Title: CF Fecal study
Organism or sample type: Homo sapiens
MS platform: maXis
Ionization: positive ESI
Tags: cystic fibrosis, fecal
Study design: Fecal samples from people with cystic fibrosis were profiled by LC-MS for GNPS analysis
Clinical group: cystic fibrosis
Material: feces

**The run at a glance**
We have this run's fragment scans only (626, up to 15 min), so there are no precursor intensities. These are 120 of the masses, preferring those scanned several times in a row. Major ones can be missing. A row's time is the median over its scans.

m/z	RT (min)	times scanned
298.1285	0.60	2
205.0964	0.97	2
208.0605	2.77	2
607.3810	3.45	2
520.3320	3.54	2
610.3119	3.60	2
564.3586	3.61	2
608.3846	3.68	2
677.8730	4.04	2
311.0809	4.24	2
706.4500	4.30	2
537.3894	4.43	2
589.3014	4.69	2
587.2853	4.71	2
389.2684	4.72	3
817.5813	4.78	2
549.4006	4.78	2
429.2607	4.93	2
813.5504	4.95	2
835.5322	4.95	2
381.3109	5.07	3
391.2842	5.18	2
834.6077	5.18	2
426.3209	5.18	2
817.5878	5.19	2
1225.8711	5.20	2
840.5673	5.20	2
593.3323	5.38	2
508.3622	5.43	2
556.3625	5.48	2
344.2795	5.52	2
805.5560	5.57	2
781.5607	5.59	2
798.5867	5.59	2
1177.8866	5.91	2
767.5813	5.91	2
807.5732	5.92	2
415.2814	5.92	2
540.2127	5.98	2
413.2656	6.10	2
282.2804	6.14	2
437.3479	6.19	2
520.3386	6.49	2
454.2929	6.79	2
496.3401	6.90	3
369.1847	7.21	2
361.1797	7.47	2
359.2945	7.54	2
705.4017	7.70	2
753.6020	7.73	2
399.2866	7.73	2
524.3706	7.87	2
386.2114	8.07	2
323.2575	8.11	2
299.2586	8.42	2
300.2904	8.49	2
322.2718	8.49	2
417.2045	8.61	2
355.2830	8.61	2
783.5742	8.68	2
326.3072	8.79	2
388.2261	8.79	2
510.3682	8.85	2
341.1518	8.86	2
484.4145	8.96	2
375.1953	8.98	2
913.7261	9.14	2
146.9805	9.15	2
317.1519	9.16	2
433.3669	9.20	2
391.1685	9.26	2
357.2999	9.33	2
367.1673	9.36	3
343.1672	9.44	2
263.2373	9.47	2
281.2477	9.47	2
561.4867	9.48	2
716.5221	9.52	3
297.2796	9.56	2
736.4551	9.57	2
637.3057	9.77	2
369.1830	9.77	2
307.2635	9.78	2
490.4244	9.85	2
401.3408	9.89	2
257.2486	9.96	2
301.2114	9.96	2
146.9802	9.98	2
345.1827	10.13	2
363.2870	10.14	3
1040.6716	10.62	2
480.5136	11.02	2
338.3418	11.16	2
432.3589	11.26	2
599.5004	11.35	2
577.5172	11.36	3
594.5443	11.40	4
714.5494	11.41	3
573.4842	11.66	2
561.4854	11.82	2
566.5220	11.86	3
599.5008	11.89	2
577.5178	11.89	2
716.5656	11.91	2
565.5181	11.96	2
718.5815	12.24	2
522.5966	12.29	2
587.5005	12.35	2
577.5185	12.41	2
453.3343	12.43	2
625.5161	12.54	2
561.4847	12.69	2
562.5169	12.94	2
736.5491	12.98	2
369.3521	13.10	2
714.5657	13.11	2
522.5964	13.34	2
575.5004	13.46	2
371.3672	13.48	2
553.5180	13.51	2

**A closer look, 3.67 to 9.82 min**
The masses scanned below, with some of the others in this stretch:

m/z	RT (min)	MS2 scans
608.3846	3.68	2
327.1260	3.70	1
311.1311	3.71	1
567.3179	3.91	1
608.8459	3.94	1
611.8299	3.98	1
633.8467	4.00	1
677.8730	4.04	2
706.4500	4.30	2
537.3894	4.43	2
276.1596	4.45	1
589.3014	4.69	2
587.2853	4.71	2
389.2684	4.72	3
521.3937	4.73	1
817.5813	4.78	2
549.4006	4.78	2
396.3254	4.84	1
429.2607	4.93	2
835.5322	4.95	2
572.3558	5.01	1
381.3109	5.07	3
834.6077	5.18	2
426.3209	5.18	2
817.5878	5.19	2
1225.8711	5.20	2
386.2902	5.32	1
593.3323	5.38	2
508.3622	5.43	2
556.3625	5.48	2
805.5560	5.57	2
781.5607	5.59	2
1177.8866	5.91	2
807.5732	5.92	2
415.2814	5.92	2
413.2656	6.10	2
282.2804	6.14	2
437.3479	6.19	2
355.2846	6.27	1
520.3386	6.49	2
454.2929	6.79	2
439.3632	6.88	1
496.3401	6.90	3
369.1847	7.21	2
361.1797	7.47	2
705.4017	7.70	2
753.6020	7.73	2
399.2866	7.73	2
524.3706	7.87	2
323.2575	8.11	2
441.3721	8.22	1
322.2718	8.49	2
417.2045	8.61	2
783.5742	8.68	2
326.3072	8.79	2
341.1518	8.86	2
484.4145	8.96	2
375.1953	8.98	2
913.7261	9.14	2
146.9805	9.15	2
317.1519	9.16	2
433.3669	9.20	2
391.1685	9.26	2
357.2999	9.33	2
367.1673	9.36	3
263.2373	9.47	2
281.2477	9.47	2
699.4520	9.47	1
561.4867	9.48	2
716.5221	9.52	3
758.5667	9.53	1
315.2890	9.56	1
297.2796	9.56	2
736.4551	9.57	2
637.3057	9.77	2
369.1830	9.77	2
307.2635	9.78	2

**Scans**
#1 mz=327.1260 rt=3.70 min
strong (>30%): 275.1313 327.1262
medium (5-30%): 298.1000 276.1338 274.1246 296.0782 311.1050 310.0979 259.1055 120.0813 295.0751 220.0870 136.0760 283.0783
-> Ion C19H20ClN2O+, likely [M+H]+ of C19H19ClN2O; structure open.

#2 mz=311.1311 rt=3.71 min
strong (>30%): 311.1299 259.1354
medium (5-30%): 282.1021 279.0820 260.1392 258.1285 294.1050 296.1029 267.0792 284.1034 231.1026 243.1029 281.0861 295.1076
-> [M+H]+ of C19H19ClN2, probably Desloratadine, Clc1ccc2c(c1)CCc1cccnc1C2=C1CCNCC1.

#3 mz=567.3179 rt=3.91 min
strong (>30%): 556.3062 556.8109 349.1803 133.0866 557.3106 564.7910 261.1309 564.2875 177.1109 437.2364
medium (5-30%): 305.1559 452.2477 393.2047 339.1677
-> Ion formula probably C25H52NaO10S+. The call may need more than this one scan.

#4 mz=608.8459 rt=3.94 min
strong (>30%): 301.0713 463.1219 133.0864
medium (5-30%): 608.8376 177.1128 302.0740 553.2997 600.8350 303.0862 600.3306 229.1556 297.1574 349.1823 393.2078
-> Low-mass fragments fit 133.0864 C6H13O3+. Commonly read as 133.0864 (polyethylene glycol unit), though other structures fit. No confident formula. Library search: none.

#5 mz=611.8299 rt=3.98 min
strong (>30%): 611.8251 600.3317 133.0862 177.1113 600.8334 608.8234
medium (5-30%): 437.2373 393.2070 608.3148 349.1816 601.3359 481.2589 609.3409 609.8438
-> Low-mass fragments fit 133.0862 C6H13O3+. Commonly read as 133.0862 (polyethylene glycol unit), though other structures fit. No confident formula. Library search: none.

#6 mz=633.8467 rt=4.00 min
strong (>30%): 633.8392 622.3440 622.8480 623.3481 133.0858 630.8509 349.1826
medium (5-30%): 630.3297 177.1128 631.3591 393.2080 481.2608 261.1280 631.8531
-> Low-mass fragments fit 133.0858 C6H13O3+. Commonly read as 133.0858 (polyethylene glycol unit), though other structures fit. No confident formula. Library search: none.

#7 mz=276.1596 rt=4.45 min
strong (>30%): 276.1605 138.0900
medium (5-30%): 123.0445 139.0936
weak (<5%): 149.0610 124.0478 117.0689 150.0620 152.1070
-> Low-mass fragments fit 152.1070 C9H14NO+, 123.0445 C7H7O2+, 117.0689 C9H9+. No confident formula. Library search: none.

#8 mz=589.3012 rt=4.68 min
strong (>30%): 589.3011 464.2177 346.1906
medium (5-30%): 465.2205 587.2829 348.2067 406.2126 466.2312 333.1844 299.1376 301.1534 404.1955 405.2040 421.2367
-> Ion C33H41N4O6+, likely [M+H]+ of C33H40N4O6; structure open.
Possible structures for C33H40N4O6 [M+H]+ (probability):
- CC=C1C(=Cc2[nH]c(C=C3N=C(CC4NC(=O)C(CC)=C4C)C(C)=C3CCC(=O)O)c(CCC(=O)O)c2C)NC(=O)C1C (in silico) (0.11)
- other (0.89)
Peaks:
- 589.3011 = C33H41N4O6+ (precursor)
- 466.2312 = C26H32N3O5+
- 464.2177 = C26H30N3O5+
- 406.2126 = C24H28N3O3+
- 404.1955 = C24H26N3O3+
- 348.2067 = C22H26N3O+
- 346.1906 = C22H24N3O+
- 333.1844 = C23H25O2+
- 301.1534 = C17H21N2O3+
- 299.1376 = C17H19N2O3+

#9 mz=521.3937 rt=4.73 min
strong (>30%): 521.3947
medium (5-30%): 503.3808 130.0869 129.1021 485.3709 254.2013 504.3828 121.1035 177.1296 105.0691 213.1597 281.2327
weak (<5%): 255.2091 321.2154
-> Ion formula C30H53N2O5+; adduct and structure open.
Possible structures for C30H52N2O5 [M+H]+ (probability):
- Lys-CDCA, CC(CCC(=O)NC(CCCCN)C(=O)O)C1CCC2C3C(O)CC4CC(O)CCC4(C)C3CCC12C (0.15)
- CC(CCC(=O)NCCCCCC(=O)NO)C1CCC2C3C(O)CC4CC(O)CCC4(C)C3CCC12C (0.14)
- CC(CCC(=O)NCCCCC(N)C(=O)O)C1CCC2C3CC(O)C4CC(O)CCC4(C)C3CCC12C (in silico) (0.03)
- other (0.68)
Peaks:
- 521.3947 = C30H53N2O5+ (precursor)
- 503.3808 = C30H51N2O4+ loss of H2O
- 485.3709 = C30H49N2O3+ loss of 2 H2O
- 321.2154 = C18H29N2O3+
- 255.2091 = C19H27+
- 254.2013 = C19H26+•
- 213.1597 = C11H21N2O2+
- 130.0869 = C6H12NO2+
- 129.1021 = C6H13N2O+
- 105.0691 = C8H9+

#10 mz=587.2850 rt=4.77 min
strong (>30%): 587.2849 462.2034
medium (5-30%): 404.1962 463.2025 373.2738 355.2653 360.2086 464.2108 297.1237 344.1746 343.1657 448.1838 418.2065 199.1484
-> Ion C33H39N4O6+, likely [M+H]+ of C33H38N4O6; structure open. Class: Tetrapyrroles and derivatives.
Peaks:
- 463.2025 = C30H27N2O3+
- 448.1838 = C25H26N3O5+
- 404.1962 = C24H26N3O3+
- 360.2086 = C25H28O2+•
- 344.1746 = C22H22N3O+
- 343.1657 = C19H23N2O4+
- 297.1237 = C17H17N2O3+
- 199.1484 = C15H19+

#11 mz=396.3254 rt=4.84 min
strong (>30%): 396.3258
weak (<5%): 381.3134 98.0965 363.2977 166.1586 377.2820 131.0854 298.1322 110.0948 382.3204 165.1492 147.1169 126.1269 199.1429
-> Low-mass fragments fit 166.1586 C11H20N+, 147.1169 C11H15+, 131.0854 C10H11+, 126.1269 C8H16N+, 98.0965 C6H12N+. No confident formula. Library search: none.

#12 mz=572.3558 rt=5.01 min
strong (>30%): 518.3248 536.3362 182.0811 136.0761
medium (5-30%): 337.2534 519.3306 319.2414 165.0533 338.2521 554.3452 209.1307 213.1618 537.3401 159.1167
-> C33H49NO7, [M+H]+: Tyr-CA or an isomer (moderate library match). CC(CCC(=O)NC(Cc1ccc(O)cc1)C(=O)O)C1CCC2C3C(O)CC4CC(O)CCC4(C)C3CC(O)C12C.
Peaks:
- 536.3362 = C33H46NO5+ loss of 2 H2O
- 518.3248 = C33H44NO4+ loss of 3 H2O
- 338.2521 = C16H36NO6+
- 337.2534 = C24H33O+
- 319.2414 = C24H31+
- 182.0811 = C9H12NO3+
- 159.1167 = C12H15+
- 136.0761 = C8H10NO+

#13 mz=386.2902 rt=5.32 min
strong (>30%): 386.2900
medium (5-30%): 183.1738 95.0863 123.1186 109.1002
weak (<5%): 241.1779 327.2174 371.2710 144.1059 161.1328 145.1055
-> Ion formula C21H40NO5+; adduct and structure open.
Peaks:
- 386.2900 = C21H40NO5+ (precursor)
- 327.2174 = C18H31O5+ loss of C3H9N
- 183.1738 = C12H23O+
- 161.1328 = C12H17+
- 109.1002 = C8H13+
- 95.0863 = C7H11+

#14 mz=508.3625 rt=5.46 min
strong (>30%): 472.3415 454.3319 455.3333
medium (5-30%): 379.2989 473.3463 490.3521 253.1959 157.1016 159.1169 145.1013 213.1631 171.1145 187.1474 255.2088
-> Ion C29H50NO6+, likely [M+H]+ of C29H49NO6; structure open.
Peaks:
- 490.3521 = C29H48NO5+ loss of H2O
- 472.3415 = C29H46NO4+ loss of 2 H2O
- 454.3319 = C29H44NO3+ loss of 3 H2O
- 379.2989 = C27H39O+
- 253.1959 = C19H25+
- 213.1631 = C16H21+
- 187.1474 = C14H19+
- 159.1169 = C12H15+
- 157.1016 = C12H13+
- 145.1013 = C11H13+

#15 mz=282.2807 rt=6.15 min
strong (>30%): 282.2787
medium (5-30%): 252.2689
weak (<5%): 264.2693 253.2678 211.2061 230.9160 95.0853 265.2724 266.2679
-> Ion formula C18H36NO+; adduct and structure open.
Peaks:
- 282.2787 = C18H36NO+ (precursor)
- 264.2693 = C18H34N+ loss of H2O
- 252.2689 = C17H34N+ loss of CH2O
- 211.2061 = C14H27O+ loss of C4H9N
- 95.0853 = C7H11+

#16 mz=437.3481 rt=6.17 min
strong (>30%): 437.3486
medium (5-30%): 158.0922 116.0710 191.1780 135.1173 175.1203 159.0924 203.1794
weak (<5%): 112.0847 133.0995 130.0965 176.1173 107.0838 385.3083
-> Ion C24H45N4O3+, likely [M+H]+ of C24H44N4O3; structure open.
Peaks:
- 437.3486 = C24H45N4O3+ (precursor)
- 385.3083 = C24H39N3O+•
- 203.1794 = C15H23+
- 176.1173 = C10H14N3+
- 159.0924 = C10H11N2+
- 158.0922 = C6H12N3O2+
- 135.1173 = C10H15+
- 130.0965 = C5H12N3O+
- 116.0710 = C5H10NO2+

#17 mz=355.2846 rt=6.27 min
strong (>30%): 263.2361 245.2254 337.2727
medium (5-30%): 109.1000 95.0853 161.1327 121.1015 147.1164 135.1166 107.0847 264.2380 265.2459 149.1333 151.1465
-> Ion formula C21H39O4+; adduct and structure open. Class: Fatty Acyls.
Peaks:
- 337.2727 = C21H37O3+ loss of H2O
- 263.2361 = C18H31O+ loss of C3H8O3
- 245.2254 = C18H29+
- 161.1327 = C12H17+
- 147.1164 = C11H15+
- 135.1166 = C10H15+
- 121.1015 = C9H13+
- 109.1000 = C8H13+
- 107.0847 = C8H11+
- 95.0853 = C7H11+

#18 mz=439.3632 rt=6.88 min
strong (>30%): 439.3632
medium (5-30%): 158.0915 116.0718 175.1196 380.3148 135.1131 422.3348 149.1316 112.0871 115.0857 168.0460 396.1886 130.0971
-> Ion C24H47N4O3+, likely [M+H]+ of C24H46N4O3; structure open. Class: Carboxylic acids and derivatives.
Peaks:
- 439.3632 = C24H47N4O3+ (precursor)
- 422.3348 = C24H44N3O3+ loss of NH3
- 380.3148 = C23H42NO3+ loss of CH5N3
- 175.1196 = C6H15N4O2+
- 158.0915 = C6H12N3O2+
- 149.1316 = C11H17+
- 135.1131 = C5H15N2O2+
- 130.0971 = C5H12N3O+
- 115.0857 = C5H11N2O+
- 112.0871 = C5H10N3+

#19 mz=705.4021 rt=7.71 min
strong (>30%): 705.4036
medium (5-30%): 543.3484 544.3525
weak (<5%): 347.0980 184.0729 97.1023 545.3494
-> Ion C33H62NaO14+, likely [M+Na]+ of C33H62O14; structure open.
Peaks:
- 705.4036 = C33H62NaO14+ (precursor)
- 543.3484 = C27H52NaO9+
- 347.0980 = C14H19O10+

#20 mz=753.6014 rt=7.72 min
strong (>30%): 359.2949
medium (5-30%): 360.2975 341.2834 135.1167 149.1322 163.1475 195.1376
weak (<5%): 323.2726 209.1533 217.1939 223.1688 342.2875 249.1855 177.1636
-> Ion formula C48H81O6+; adduct and structure open.
Peaks:
- 359.2949 = C24H39O2+
- 341.2834 = C24H37O+
- 323.2726 = C24H35+
- 223.1688 = C14H23O2+
- 217.1939 = C16H25+
- 209.1533 = C13H21O2+
- 195.1376 = C12H19O2+
- 163.1475 = C12H19+
- 149.1322 = C11H17+
- 135.1167 = C10H15+

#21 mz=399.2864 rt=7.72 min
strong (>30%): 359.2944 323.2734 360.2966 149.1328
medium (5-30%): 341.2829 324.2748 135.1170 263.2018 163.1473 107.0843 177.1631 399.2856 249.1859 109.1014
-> Neutral formula C24H40O3 ([M+Na]+); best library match Lithocholic acid, SMILES CC(CCC(=O)O)C1CCC2C3CCC4CC(O)CCC4(C)C3CCC12C.
Peaks:
- 399.2856 = C24H40NaO3+ (precursor)
- 359.2944 = C24H39O2+ loss of HNaO
- 341.2829 = C24H37O+
- 323.2734 = C24H35+
- 177.1631 = C13H21+
- 163.1473 = C12H19+
- 149.1328 = C11H17+
- 135.1170 = C10H15+
- 109.1014 = C8H13+

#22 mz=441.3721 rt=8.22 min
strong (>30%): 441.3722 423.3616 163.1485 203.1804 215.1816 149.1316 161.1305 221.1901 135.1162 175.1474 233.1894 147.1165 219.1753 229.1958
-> Ion formula C30H49O2+; adduct and structure open. Class: Prenol lipids.
Peaks:
- 441.3722 = C30H49O2+ (precursor)
- 423.3616 = C30H47O+ loss of H2O
- 233.1894 = C16H25O+
- 229.1958 = C17H25+
- 221.1901 = C15H25O+
- 175.1474 = C13H19+
- 163.1485 = C12H19+
- 149.1316 = C11H17+
- 147.1165 = C11H15+
- 135.1162 = C10H15+

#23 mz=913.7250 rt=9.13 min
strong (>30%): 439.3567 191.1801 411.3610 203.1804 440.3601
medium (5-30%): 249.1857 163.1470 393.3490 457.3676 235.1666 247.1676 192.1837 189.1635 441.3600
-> Ion formula C60H97O6+; adduct and structure open.
Peaks:
- 457.3676 = C30H49O3+
- 439.3567 = C30H47O2+
- 411.3610 = C29H47O+
- 393.3490 = C29H45+
- 249.1857 = C16H25O2+
- 247.1676 = C16H23O2+
- 191.1801 = C14H23+
- 189.1635 = C14H21+
- 163.1470 = C12H19+

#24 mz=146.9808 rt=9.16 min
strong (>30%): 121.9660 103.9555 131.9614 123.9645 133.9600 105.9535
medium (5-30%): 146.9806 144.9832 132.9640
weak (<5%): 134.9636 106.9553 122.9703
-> Likely inorganic or metal-containing ion.

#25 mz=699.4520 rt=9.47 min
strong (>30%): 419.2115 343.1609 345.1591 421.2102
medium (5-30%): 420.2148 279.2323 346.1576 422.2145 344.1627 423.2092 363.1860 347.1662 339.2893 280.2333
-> No confident formula. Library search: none.

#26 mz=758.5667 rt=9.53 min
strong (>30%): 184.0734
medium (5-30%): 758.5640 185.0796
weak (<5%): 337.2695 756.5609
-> Likely the lipid PC 34:2 (C42H80NO8P, [M+H]+).
Peaks:
- 184.0734 = C5H15NO4P+

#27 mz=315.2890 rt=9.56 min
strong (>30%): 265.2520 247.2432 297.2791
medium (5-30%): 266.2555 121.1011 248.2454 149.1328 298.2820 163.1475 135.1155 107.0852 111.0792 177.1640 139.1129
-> Ion formula C19H39O3+; adduct and structure open. Another ion of the same compound would help confirm this.
Peaks:
- 297.2791 = C19H37O2+ loss of H2O
- 265.2520 = C18H33O+
- 163.1475 = C12H19+
- 149.1328 = C11H17+
- 121.1011 = C9H13+
- 107.0852 = C8H11+

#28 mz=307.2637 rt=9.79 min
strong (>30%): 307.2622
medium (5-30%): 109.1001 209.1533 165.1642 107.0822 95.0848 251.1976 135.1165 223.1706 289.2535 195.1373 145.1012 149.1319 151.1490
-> Ion formula C20H35O2+; adduct and structure open.
Peaks:
- 307.2622 = C20H35O2+ (precursor)
- 289.2535 = C20H33O+ loss of H2O
- 209.1533 = C13H21O2+ loss of C7H14
- 195.1373 = C12H19O2+
- 165.1642 = C12H21+
- 149.1319 = C11H17+
- 145.1012 = C11H13+
- 135.1165 = C10H15+
- 109.1001 = C8H13+
- 95.0848 = C7H11+

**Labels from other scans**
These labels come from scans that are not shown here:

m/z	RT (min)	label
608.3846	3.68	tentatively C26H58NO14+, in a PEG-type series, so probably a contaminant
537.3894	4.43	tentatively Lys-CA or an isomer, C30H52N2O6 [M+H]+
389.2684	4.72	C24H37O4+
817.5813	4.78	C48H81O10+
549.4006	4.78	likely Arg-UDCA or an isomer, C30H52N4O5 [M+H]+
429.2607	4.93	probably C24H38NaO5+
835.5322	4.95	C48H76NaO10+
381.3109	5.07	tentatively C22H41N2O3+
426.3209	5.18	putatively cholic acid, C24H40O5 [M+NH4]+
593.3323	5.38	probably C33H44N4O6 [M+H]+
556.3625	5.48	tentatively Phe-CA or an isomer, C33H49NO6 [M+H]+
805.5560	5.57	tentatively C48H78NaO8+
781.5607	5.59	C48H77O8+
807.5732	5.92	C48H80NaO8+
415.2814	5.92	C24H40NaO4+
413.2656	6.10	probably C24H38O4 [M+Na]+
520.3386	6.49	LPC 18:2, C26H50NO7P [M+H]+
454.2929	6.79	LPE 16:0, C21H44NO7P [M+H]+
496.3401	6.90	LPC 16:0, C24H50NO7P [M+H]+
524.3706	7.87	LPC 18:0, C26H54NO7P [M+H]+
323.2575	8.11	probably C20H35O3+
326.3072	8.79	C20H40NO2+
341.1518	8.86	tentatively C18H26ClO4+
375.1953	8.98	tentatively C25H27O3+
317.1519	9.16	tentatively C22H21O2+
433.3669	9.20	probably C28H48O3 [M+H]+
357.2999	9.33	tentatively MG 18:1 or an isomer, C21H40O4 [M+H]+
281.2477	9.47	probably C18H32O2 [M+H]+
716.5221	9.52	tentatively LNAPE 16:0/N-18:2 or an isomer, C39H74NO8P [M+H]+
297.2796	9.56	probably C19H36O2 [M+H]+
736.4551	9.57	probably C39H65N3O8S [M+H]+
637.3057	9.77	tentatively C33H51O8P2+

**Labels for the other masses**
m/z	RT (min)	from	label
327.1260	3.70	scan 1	probably C19H19ClN2O [M+H]+
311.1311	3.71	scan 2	likely Desloratadine, C19H19ClN2 [M+H]+
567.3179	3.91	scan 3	tentatively C25H52NaO10S+
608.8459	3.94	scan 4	no label
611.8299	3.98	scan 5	no label
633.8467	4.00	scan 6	no label
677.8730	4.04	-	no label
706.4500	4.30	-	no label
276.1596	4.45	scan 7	no label
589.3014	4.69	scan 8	probably C33H40N4O6 [M+H]+
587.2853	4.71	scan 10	probably C33H38N4O6 [M+H]+
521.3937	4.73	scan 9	C30H53N2O5+
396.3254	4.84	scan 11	no label
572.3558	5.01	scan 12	tentatively Tyr-CA or an isomer, C33H49NO7 [M+H]+
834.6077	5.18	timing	probably [2M+NH4]+ of the molecule that gives 426.3209 (putatively cholic acid)
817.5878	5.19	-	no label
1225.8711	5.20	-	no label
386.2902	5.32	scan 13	C21H40NO5+
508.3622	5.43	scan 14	probably C29H49NO6 [M+H]+
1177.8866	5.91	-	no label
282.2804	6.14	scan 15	C18H36NO+
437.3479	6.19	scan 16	probably C24H44N4O3 [M+H]+
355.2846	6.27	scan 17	C21H39O4+
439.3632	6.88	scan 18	probably C24H46N4O3 [M+H]+
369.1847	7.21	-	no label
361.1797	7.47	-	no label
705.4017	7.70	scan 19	probably C33H62O14 [M+Na]+
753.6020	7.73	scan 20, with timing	probably [2M+H]+ of the molecule that gives 399.2866 (putatively Lithocholic acid)
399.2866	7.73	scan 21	putatively Lithocholic acid, C24H40O3 [M+Na]+
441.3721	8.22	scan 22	C30H49O2+
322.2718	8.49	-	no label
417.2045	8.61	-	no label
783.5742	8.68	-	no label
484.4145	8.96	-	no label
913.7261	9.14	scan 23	C60H97O6+
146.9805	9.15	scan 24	probably an inorganic or metal-containing ion
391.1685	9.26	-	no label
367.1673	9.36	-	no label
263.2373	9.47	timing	probably [M+H-H2O]+ of the molecule that gives 281.2477 (C18H32O2)
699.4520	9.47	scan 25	no label
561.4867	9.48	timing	probably [2M+H]+ of the molecule that gives 281.2477 (C18H32O2)
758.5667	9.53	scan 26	likely PC 34:2, C42H80NO8P [M+H]+
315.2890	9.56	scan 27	probably C19H39O3+
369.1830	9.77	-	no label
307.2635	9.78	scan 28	C20H35O2+

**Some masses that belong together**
- At 5.18 min, 2 masses probably come from one molecule, putatively cholic acid (C24H40O5): 426.3209 [M+NH4]+ and 834.6077 [2M+NH4]+.
- At 7.73 min, 2 masses probably come from one molecule, putatively Lithocholic acid (C24H40O3): 399.2866 [M+Na]+ and 753.6020 [2M+H]+.
- At 9.47 min, 3 masses probably come from one molecule, C18H32O2: 281.2477 [M+H]+, 263.2373 [M+H-H2O]+ and 561.4867 [2M+H]+.